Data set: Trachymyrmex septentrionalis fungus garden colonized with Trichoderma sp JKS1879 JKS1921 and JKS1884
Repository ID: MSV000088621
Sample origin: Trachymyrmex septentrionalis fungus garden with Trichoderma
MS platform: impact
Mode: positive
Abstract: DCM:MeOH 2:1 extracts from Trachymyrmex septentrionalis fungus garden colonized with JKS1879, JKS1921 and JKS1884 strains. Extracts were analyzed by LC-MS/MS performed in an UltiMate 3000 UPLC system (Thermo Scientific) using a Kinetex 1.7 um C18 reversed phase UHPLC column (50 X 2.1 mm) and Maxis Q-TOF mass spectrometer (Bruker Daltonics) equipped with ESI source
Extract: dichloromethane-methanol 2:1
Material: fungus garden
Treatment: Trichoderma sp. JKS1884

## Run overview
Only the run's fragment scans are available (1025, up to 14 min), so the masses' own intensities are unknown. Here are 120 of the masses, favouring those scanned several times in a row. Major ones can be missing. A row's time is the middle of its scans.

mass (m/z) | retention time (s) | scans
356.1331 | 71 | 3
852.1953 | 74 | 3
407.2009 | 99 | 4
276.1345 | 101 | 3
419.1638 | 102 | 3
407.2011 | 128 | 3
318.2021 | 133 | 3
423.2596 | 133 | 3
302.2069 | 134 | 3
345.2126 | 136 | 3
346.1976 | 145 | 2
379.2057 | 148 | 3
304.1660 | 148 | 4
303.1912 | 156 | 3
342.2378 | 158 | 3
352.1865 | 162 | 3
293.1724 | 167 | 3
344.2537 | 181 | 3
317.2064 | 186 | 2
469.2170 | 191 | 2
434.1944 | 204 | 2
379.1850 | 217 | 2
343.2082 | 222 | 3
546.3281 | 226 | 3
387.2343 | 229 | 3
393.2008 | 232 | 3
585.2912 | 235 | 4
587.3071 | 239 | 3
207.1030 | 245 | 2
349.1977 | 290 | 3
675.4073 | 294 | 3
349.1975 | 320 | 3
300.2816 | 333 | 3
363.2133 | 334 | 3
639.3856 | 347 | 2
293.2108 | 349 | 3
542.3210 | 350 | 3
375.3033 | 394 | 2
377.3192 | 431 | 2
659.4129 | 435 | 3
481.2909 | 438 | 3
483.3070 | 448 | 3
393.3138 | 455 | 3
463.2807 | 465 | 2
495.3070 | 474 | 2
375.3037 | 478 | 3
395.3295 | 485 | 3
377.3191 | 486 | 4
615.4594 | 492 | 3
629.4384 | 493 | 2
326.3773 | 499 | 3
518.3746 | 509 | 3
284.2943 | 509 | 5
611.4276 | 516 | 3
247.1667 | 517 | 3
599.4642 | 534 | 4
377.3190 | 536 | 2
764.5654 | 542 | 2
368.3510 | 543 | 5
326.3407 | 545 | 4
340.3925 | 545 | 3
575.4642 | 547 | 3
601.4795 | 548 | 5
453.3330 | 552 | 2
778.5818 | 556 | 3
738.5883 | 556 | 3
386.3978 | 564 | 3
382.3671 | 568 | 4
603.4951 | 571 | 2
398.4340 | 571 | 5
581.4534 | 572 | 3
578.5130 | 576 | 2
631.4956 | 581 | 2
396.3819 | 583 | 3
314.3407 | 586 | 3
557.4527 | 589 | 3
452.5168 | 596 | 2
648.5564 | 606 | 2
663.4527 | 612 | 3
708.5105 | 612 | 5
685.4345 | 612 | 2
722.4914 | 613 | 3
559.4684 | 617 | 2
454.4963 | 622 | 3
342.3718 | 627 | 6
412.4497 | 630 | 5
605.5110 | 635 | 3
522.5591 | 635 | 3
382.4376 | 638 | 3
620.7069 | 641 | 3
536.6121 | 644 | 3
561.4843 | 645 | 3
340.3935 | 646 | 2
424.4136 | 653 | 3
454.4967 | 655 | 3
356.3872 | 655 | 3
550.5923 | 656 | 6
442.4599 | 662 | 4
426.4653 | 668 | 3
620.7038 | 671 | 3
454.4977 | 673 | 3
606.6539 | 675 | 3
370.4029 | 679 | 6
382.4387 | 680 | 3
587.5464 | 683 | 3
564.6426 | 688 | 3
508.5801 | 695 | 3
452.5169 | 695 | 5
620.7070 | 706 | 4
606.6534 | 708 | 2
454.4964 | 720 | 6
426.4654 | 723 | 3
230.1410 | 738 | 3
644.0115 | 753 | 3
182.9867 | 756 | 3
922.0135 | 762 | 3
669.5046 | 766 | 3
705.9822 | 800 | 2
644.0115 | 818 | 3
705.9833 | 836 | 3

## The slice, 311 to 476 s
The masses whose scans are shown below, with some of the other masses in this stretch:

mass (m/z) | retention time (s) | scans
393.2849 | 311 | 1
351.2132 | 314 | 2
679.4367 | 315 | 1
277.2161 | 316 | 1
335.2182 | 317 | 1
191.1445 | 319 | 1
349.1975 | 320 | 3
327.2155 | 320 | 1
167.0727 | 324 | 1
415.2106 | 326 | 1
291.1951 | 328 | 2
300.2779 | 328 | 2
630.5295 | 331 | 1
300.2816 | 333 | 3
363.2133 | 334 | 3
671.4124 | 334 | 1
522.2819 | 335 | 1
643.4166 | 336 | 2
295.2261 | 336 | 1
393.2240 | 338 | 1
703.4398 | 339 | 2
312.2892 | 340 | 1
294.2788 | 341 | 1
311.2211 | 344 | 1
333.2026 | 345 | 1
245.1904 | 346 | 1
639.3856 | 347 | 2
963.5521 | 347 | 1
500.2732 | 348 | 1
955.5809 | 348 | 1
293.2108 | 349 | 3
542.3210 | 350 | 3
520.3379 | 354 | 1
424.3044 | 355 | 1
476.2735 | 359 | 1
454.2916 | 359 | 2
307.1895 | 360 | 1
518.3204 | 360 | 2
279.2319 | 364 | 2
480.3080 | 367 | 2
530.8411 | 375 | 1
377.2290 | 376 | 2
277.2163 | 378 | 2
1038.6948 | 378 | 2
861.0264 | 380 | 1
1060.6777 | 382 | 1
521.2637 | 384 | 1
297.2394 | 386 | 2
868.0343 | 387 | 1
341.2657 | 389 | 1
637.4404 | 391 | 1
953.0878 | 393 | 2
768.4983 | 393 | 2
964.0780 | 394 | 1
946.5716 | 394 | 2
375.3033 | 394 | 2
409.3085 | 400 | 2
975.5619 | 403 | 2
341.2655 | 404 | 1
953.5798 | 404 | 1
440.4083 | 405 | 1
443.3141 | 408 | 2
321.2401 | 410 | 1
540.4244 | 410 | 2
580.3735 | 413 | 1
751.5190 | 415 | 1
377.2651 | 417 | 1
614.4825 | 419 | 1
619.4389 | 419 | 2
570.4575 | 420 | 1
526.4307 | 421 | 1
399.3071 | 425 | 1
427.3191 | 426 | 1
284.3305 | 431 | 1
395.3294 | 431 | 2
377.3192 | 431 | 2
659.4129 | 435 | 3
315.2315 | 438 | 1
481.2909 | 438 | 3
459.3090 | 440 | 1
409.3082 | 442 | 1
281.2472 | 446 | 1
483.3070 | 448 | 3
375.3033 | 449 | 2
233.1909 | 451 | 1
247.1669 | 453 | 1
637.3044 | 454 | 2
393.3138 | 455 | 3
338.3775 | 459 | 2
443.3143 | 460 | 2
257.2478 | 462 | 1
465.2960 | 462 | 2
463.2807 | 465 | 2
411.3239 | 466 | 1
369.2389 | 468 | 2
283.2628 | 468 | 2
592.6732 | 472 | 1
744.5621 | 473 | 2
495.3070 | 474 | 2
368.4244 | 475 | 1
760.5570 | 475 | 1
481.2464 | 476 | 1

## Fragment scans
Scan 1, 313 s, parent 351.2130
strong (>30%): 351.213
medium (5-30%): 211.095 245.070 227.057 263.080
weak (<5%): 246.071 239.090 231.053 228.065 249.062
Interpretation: A weak lead: FA 18:2;O3, C18H32O5, [M+Na]+.

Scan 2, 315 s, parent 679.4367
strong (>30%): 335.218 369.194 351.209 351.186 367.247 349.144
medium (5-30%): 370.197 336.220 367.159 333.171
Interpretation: Appears at about the same time as scan 1, and the two masses fit one molecule, C18H32O5, as [M+Na]+ there and [2M+Na]+ here. The ion is then C36H64NaO10+.
Fragment ions: 369.194 = C19H29O7+

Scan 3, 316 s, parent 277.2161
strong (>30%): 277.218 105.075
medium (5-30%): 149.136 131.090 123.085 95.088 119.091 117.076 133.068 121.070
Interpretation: Ion formula C18H29O2+; adduct and structure open. Much of the strong signal is not assigned to this ion.

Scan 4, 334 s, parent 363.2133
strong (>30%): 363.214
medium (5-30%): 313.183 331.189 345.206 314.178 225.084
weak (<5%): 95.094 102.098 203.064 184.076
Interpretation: Ion formula C19H32NaO5+; adduct and structure open. Another ion of the same compound would help confirm this.

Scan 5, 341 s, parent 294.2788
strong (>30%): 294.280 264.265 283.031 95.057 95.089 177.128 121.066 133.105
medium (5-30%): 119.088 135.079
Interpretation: Tentative composition C19H36NO+. Another ion of the same compound would help confirm this.

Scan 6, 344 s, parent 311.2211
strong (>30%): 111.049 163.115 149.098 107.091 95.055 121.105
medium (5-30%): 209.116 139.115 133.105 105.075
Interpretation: Tentative composition C18H31O4+. This scan alone may not settle the call. Much of the strong signal is not assigned to this ion.

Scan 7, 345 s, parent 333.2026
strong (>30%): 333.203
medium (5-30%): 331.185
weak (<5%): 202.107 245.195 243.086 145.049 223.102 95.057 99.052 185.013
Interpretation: Tentative composition C18H30NaO4+. Another ion of the same compound would help confirm this.

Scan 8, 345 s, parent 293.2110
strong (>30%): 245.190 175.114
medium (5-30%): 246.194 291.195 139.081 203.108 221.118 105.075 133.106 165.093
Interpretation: Ion formula C18H29O3+; adduct and structure open. Confidence 0.99.
Fragment ions: 245.190 = C17H25O+ loss of CH4O2; 221.118 = C13H17O3+ loss of C5H12; 175.114 = C12H15O+ loss of C6H14O2; 165.093 = C10H13O2+ loss of C8H16O

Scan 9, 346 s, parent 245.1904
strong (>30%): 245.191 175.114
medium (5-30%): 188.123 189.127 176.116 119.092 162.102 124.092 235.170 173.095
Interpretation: C17H25O+; most likely C17H24O as [M+H]+. No structure assigned.

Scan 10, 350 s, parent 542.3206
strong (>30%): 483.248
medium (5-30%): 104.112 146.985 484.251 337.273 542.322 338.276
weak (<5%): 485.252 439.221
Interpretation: C26H50NNaO7P+; most likely C26H50NO7P as [M+Na]+. No structure assigned. Confidence 0.99. Likely class: Glycerophospholipids.
Fragment ions: 542.322 = precursor; 483.248 = C23H41NaO7P+ loss of C3H9N; 146.985 = C4H4O4P+

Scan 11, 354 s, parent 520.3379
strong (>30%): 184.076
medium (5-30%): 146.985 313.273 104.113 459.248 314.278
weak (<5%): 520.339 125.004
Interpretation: Elutes with scan 10, and together they fit one molecule, C26H50NO7P, as [M+Na]+ there and [M+H]+ here. A weak lead: LPC 18:2, C26H50NO7P, [M+H]+. Confidence 0.53.
Fragment ions: 520.339 = precursor; 313.273 = C19H37O3+; 146.985 = C4H4O4P+

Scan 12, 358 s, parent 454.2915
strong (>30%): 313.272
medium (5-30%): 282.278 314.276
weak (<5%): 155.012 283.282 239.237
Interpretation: Fragments are those of a lysophosphatidylethanolamine. Mass fits LPE 16:0, C21H44NO7P, as [M+H]+.

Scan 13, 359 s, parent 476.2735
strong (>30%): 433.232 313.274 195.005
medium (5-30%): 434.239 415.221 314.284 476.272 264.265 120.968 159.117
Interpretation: Elutes with scan 12, and the two masses fit one molecule, C21H44NO7P, as [M+H]+ there and [M+Na]+ here. C21H44NO7P, [M+Na]+: LPE 16:0 or an isomer (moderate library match). (lysophosphatidylethanolamine).
Fragment ions: 433.232 = C19H39NaO7P+ loss of C2H5N; 415.221 = C19H37NaO6P+ loss of C2H7NO; 313.274 = C19H37O3+ loss of C2H7NNaO4P; 120.968 = C2H2O4P+

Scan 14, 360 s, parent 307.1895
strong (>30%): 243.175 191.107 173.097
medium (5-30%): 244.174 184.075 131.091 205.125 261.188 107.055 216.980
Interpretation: C18H27O4+; most likely C18H26O4 as [M+H]+. No structure assigned. Confidence 0.70.
Fragment ions: 261.188 = C17H25O2+ loss of CH2O2; 243.175 = C17H23O+ loss of CH2O2 + H2O; 191.107 = C12H15O2+ loss of C6H12O2; 173.097 = C12H13O+ loss of C6H14O3

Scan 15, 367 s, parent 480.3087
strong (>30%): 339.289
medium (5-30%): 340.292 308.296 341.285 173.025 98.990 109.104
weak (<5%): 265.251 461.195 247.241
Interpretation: LPE 18:1, C23H46NO7P, [M+H]+; lysophosphatidylethanolamine by its class-specific fragments.
Fragment ions: 339.289 = C21H39O3+ loss of C2H8NO4P; 308.296 = C20H38NO+ loss of C3H9O6P

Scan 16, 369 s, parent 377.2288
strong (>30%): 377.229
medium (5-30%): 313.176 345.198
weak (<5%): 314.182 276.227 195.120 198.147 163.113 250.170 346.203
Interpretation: Small ions: 163.113 C11H15O+.

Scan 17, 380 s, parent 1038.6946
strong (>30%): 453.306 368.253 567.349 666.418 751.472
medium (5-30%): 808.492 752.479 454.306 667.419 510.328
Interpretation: C50H92N11O12+; most likely C50H91N11O12 as [M+H]+. No structure assigned. Confidence 0.97. Likely class: Polypeptides.
Candidates for C50H91N11O12 [M+H]+, with the chance of each: CCCCCCCC(=O)NC(C)(C)C(=O)NCC(=O)NC(C(=O)NC(C)(C)C(=O)NCC(=O)NCC(=O)NC(C(=O)NC(C)(C)C(=O)NCC(=O)NC(C(=O)NC(CO)CC(C)C)C(C)CC)C(C)C)C(C)C 48%; none of these 52%

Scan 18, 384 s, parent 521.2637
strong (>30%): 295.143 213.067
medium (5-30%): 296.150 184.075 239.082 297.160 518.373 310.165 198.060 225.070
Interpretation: Formula candidates: C30H37N2O6+, score 0.62. The first would be C30H36N2O6 as [M+H]+. Under C30H37N2O6+: assigned ions: 310.165 C16H24NO5+, 297.160 C18H21N2O2+, 296.150 C15H22NO5+, 239.082 C14H11N2O2+, 213.067 C12H9N2O2+.

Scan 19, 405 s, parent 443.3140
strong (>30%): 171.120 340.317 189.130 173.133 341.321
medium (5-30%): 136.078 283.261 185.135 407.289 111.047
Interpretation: Ion formula C28H43O4+; adduct and structure open. This scan alone may not settle the call. Much of the strong signal is not assigned to this ion.

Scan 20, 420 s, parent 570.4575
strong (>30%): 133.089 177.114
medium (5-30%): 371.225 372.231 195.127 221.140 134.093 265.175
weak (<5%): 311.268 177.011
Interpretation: Ion formula C29H64NO9+; adduct and structure open. Confidence 0.92.
Fragment ions: 221.140 = C10H21O5+; 195.127 = C11H17NO2+•; 177.114 = C8H17O4+

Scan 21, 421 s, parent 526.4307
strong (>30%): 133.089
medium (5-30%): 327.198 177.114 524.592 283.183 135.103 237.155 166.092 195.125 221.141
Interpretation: Ion formula C27H60NO8+; adduct and structure open. Confidence 0.96. Likely class: Organooxygen compounds. This scan alone may not settle the call.
Fragment ions: 135.103 = C6H15O3+

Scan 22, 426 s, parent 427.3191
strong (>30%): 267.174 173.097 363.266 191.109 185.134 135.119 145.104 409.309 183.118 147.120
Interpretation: Tentative composition C28H43O3+. This scan alone may not settle the call. Confidence 0.81.
Fragment ions: 267.174 = C19H23O+ loss of C9H20O2; 185.134 = C14H17+; 183.118 = C14H15+; 173.097 = C12H13O+

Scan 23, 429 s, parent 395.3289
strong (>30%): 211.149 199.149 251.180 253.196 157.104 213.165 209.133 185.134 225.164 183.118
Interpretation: Ion formula C28H43O+; adduct and structure open. Confidence 1.00. Likely class: Steroids and steroid derivatives.
Candidates, with the chance of each: Cerevisterol, CC(C)C(C)C=CC(C)C1CCC2C3=CC(O)C4(O)CC(O)CCC4(C)C3CCC21C as [M+H-2H2O]+ 16%; ergosta-5,7,22,24(28)-tetraen-3beta-ol, C=C(C=CC(C)C1CCC2C3=CC=C4CC(O)CCC4(C)C3CCC21C)C(C)C as [M+H]+ 14%; 2beta,3beta,12alpha-trihydroxyergosta-7,22-diene, CC(C)C(C)C=CC(C)C1CCC2C3=CCC4CC(O)C(O)CC4(C)C3CC(O)C21C as [M+H-2H2O]+ 6%; none of these 64%
Fragment ions: 253.196 = C19H25+ loss of C9H18O; 251.180 = C19H23+ loss of C9H20O; 225.164 = C17H21+ loss of C11H22O; 213.165 = C16H21+ loss of C12H22O; 211.149 = C16H19+ loss of C12H24O; 209.133 = C16H17+ loss of C12H26O; 199.149 = C15H19+ loss of C13H24O; 185.134 = C14H17+; 183.118 = C14H15+

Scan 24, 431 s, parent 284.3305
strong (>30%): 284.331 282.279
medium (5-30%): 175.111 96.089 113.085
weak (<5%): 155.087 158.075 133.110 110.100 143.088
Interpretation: Tentative composition C19H42N+. This scan alone may not settle the call.

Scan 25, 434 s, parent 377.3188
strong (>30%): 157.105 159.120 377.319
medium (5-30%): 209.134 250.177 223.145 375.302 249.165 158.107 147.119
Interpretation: Small ions: 147.119 C11H15+.

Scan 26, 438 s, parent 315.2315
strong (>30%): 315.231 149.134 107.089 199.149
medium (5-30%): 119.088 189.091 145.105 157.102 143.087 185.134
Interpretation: Tentative composition C21H31O2+. This scan alone may not settle the call.

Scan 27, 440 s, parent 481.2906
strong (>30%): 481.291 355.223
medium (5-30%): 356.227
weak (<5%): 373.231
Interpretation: Tentative composition C28H42NaO5+. This scan alone may not settle the call.

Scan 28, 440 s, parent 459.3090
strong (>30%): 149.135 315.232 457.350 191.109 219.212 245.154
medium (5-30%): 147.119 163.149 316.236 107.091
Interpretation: C28H43O5+; most likely C28H42O5 as [M+H]+. No structure assigned. Confidence 0.84.
Candidates for C28H42O5 [M+H]+, with the chance of each: Chaxine B, CC(C)C(C)C=CC(C)C1CCC2C(=CC(=O)OC3(C)CCC(O)CC3=O)C(=O)CCC21C 19%; none of these 81%
Fragment ions: 315.232 = C21H31O2+ loss of C7H12O3; 245.154 = C16H21O2+; 219.212 = C16H27+; 191.109 = C12H15O2+; 163.149 = C12H19+

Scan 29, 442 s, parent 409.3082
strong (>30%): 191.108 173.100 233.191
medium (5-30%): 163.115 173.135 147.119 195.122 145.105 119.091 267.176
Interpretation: Tentative composition C28H41O2+. Another ion of the same compound would help confirm this. Much of the strong signal is not assigned to this ion.

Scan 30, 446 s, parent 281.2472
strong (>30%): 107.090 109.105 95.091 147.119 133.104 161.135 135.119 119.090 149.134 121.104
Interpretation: Ion formula C18H33O2+; adduct and structure open. This scan alone may not settle the call. Much of the strong signal is not assigned to this ion.

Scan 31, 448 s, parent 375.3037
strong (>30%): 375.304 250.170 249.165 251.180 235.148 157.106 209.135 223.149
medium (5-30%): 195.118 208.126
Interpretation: Unassigned.

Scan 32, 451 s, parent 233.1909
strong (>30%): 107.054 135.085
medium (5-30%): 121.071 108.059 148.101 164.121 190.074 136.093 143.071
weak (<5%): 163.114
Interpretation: Tentative composition C16H25O+. The call may need more than this one scan. Much of the strong signal is not assigned to this ion.

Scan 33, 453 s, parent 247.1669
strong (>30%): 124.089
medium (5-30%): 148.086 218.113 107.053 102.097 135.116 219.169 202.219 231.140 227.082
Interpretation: Tentative composition C12H19N6+. This scan alone may not settle the call. Much of the strong signal is not assigned to this ion.

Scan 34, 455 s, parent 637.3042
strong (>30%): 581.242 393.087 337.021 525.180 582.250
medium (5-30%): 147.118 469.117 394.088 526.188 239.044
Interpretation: Tentative composition C33H51O8P2+. Confidence 0.58.
Candidates for C33H50O8P2 [M+H]+, with the chance of each: CC(C)(C)c1ccc(OP2(=O)OCC3(CO2)COP(=O)(Oc2ccc(C(C)(C)C)cc2C(C)(C)C)OC3)c(C(C)(C)C)c1 47%; none of these 53%
Fragment ions: 582.250 = C29H44O8P2+•; 581.242 = C29H43O8P2+ loss of C4H8; 526.188 = C25H36O8P2+•; 525.180 = C25H35O8P2+ loss of C8H16; 469.117 = C21H27O8P2+ loss of C12H24; 393.087 = C15H23O8P2+; 239.044 = C4H17O7P2+; 147.118 = C11H15+

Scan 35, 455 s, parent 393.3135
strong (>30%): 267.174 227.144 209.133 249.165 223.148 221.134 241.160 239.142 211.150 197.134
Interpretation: Tentative composition C28H41O+. Confidence 0.80.
Fragment ions: 267.174 = C19H23O+ loss of C9H18; 249.165 = C19H21+ loss of C9H20O; 241.160 = C17H21O+ loss of C11H20; 227.144 = C16H19O+ loss of C12H22; 223.148 = C17H19+ loss of C11H22O; 221.134 = C17H17+ loss of C11H24O; 211.150 = C16H19+ loss of C12H22O; 209.133 = C16H17+ loss of C12H24O; 197.134 = C15H17+ loss of C13H24O

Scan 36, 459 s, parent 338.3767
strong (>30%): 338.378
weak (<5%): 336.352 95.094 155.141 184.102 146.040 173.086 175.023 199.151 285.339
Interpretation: Tentative composition C23H48N+. This scan alone may not settle the call.

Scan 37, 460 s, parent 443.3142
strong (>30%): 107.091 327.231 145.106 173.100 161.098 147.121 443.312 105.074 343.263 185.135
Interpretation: Unknown.

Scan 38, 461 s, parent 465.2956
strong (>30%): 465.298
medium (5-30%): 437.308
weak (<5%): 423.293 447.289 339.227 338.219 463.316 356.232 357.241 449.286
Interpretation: Tentative composition C28H42NaO4+. Another ion of the same compound would help confirm this.

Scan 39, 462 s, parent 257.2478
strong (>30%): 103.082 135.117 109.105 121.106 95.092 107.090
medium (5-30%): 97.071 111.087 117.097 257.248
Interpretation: Tentative composition C16H33O2+. Much of the strong signal is not assigned to this ion.

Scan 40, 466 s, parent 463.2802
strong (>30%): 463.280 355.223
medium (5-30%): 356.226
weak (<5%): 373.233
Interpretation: Tentative composition C28H40NaO4+. This scan alone may not settle the call.

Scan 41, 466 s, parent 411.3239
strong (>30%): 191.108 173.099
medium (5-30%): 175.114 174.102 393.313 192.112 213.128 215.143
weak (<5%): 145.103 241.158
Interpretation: C28H43O2+; most likely C28H42O2 as [M+H]+. No structure assigned.

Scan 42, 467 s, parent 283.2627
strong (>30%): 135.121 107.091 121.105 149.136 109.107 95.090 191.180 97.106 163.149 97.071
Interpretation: Tentative composition C18H35O2+. This scan alone may not settle the call. Much of the strong signal is not assigned to this ion.

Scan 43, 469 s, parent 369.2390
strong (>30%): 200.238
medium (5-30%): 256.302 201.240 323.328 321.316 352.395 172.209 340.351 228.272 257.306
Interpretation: Ion formula C22H34NaO3+; adduct and structure open. Another ion of the same compound would help confirm this.

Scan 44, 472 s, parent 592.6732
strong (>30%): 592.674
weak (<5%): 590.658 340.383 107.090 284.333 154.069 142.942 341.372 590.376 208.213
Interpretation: Tentative composition C41H86N+.

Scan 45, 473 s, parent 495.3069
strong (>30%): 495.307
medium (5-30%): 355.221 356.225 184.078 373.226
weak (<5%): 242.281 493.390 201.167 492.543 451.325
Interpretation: No annotation.

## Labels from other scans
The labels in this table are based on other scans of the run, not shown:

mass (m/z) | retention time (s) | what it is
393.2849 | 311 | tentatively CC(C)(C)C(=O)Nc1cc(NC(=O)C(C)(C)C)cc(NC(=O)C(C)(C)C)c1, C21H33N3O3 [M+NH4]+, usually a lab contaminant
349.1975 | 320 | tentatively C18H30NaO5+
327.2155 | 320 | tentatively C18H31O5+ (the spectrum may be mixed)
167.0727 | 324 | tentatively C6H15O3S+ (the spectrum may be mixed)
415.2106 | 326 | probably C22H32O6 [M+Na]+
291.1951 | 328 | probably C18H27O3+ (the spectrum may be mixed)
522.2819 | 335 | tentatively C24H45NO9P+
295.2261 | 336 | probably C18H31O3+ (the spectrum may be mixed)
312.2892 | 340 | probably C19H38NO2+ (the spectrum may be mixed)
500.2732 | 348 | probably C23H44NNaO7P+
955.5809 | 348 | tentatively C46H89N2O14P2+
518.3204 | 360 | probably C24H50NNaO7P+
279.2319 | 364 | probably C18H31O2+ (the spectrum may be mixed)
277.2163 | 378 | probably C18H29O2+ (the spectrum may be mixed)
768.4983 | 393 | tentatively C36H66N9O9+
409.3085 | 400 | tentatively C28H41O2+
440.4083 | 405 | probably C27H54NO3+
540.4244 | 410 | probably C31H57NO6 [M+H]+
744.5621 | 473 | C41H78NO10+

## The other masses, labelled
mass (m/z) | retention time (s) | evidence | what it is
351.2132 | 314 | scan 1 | tentatively FA 18:2;O3, C18H32O5 [M+Na]+
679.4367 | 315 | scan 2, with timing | probably [2M+Na]+ of the molecule that gives 351.2132 (tentatively FA 18:2;O3)
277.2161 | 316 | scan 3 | probably C18H29O2+ (the spectrum may be mixed)
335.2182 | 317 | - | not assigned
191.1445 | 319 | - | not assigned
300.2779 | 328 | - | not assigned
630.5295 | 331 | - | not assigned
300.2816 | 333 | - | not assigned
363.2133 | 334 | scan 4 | probably C19H32NaO5+
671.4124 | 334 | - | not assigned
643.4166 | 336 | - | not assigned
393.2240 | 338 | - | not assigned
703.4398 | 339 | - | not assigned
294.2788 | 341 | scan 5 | tentatively C19H36NO+
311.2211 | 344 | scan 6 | tentatively C18H31O4+ (the spectrum may be mixed)
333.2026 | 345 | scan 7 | tentatively C18H30NaO4+
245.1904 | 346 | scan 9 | probably C17H24O [M+H]+
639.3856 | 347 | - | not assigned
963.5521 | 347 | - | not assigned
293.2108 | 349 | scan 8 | C18H29O3+
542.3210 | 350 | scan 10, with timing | probably [M+Na]+ of the molecule that gives 520.3379 (tentatively LPC 18:2)
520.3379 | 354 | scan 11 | tentatively LPC 18:2, C26H50NO7P [M+H]+
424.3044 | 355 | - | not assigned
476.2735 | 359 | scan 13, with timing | probably [M+Na]+ of the molecule that gives 454.2916 (LPE 16:0)
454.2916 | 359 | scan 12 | LPE 16:0, C21H44NO7P [M+H]+
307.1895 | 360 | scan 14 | probably C18H26O4 [M+H]+
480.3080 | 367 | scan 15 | LPE 18:1, C23H46NO7P [M+H]+
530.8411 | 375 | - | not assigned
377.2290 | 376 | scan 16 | not assigned
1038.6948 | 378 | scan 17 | probably C50H91N11O12 [M+H]+
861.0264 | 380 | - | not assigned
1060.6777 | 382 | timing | probably [M+Na]+ of the molecule that gives 1038.6948 (C50H91N11O12)
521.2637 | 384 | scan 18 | not assigned
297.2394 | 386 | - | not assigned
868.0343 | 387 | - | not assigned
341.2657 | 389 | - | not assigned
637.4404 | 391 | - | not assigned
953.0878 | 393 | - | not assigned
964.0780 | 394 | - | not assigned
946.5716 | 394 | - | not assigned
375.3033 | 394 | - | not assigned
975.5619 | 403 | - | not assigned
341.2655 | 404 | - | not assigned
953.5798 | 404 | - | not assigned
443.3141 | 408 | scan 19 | probably C28H43O4+ (the spectrum may be mixed)
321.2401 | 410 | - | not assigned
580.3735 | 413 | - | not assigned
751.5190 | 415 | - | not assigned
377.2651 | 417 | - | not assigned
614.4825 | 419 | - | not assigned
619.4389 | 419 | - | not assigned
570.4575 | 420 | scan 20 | C29H64NO9+
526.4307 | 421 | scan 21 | probably C27H60NO8+
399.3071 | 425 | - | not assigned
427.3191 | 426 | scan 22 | tentatively C28H43O3+
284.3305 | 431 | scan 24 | tentatively C19H42N+
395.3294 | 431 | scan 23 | C28H43O+
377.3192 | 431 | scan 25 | not assigned
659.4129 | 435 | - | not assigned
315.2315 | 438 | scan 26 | tentatively C21H31O2+
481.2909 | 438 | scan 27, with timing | probably [M+Na]+ of the molecule that gives 459.3090 (C28H42O5)
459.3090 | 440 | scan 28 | probably C28H42O5 [M+H]+
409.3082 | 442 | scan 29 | tentatively C28H41O2+ (the spectrum may be mixed)
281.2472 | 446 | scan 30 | probably C18H33O2+ (the spectrum may be mixed)
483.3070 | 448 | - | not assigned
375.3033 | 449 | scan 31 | not assigned
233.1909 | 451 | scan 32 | tentatively C16H25O+ (the spectrum may be mixed)
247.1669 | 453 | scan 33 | tentatively C12H19N6+ (the spectrum may be mixed)
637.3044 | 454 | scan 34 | tentatively C33H51O8P2+
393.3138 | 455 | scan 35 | tentatively C28H41O+
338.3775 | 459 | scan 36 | tentatively C23H48N+
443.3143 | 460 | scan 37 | not assigned
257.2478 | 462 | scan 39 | tentatively C16H33O2+ (the spectrum may be mixed)
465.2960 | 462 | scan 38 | tentatively C28H42NaO4+
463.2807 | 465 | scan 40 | tentatively C28H40NaO4+
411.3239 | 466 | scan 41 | probably C28H42O2 [M+H]+
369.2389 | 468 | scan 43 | probably C22H34NaO3+
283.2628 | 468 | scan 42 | tentatively C18H35O2+ (the spectrum may be mixed)
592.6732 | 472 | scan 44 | tentatively C41H86N+
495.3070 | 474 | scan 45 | not assigned
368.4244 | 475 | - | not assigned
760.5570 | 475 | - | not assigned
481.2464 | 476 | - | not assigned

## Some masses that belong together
- At 314 s, 2 masses probably come from one molecule, tentatively FA 18:2;O3 (C18H32O5): 351.2132 [M+Na]+ and 679.4367 [2M+Na]+.
- At 354 s, 2 masses probably come from one molecule, tentatively LPC 18:2 (C26H50NO7P): 520.3379 [M+H]+ and 542.3210 [M+Na]+.
- At 359 s, 2 masses probably come from one molecule, LPE 16:0 (C21H44NO7P): 454.2916 [M+H]+ and 476.2735 [M+Na]+.
- At 378 s, 2 masses probably come from one molecule, C50H91N11O12: 1038.6948 [M+H]+ and 1060.6777 [M+Na]+.
- At 440 s, 2 masses probably come from one molecule, C28H42O5: 459.3090 [M+H]+ and 481.2909 [M+Na]+.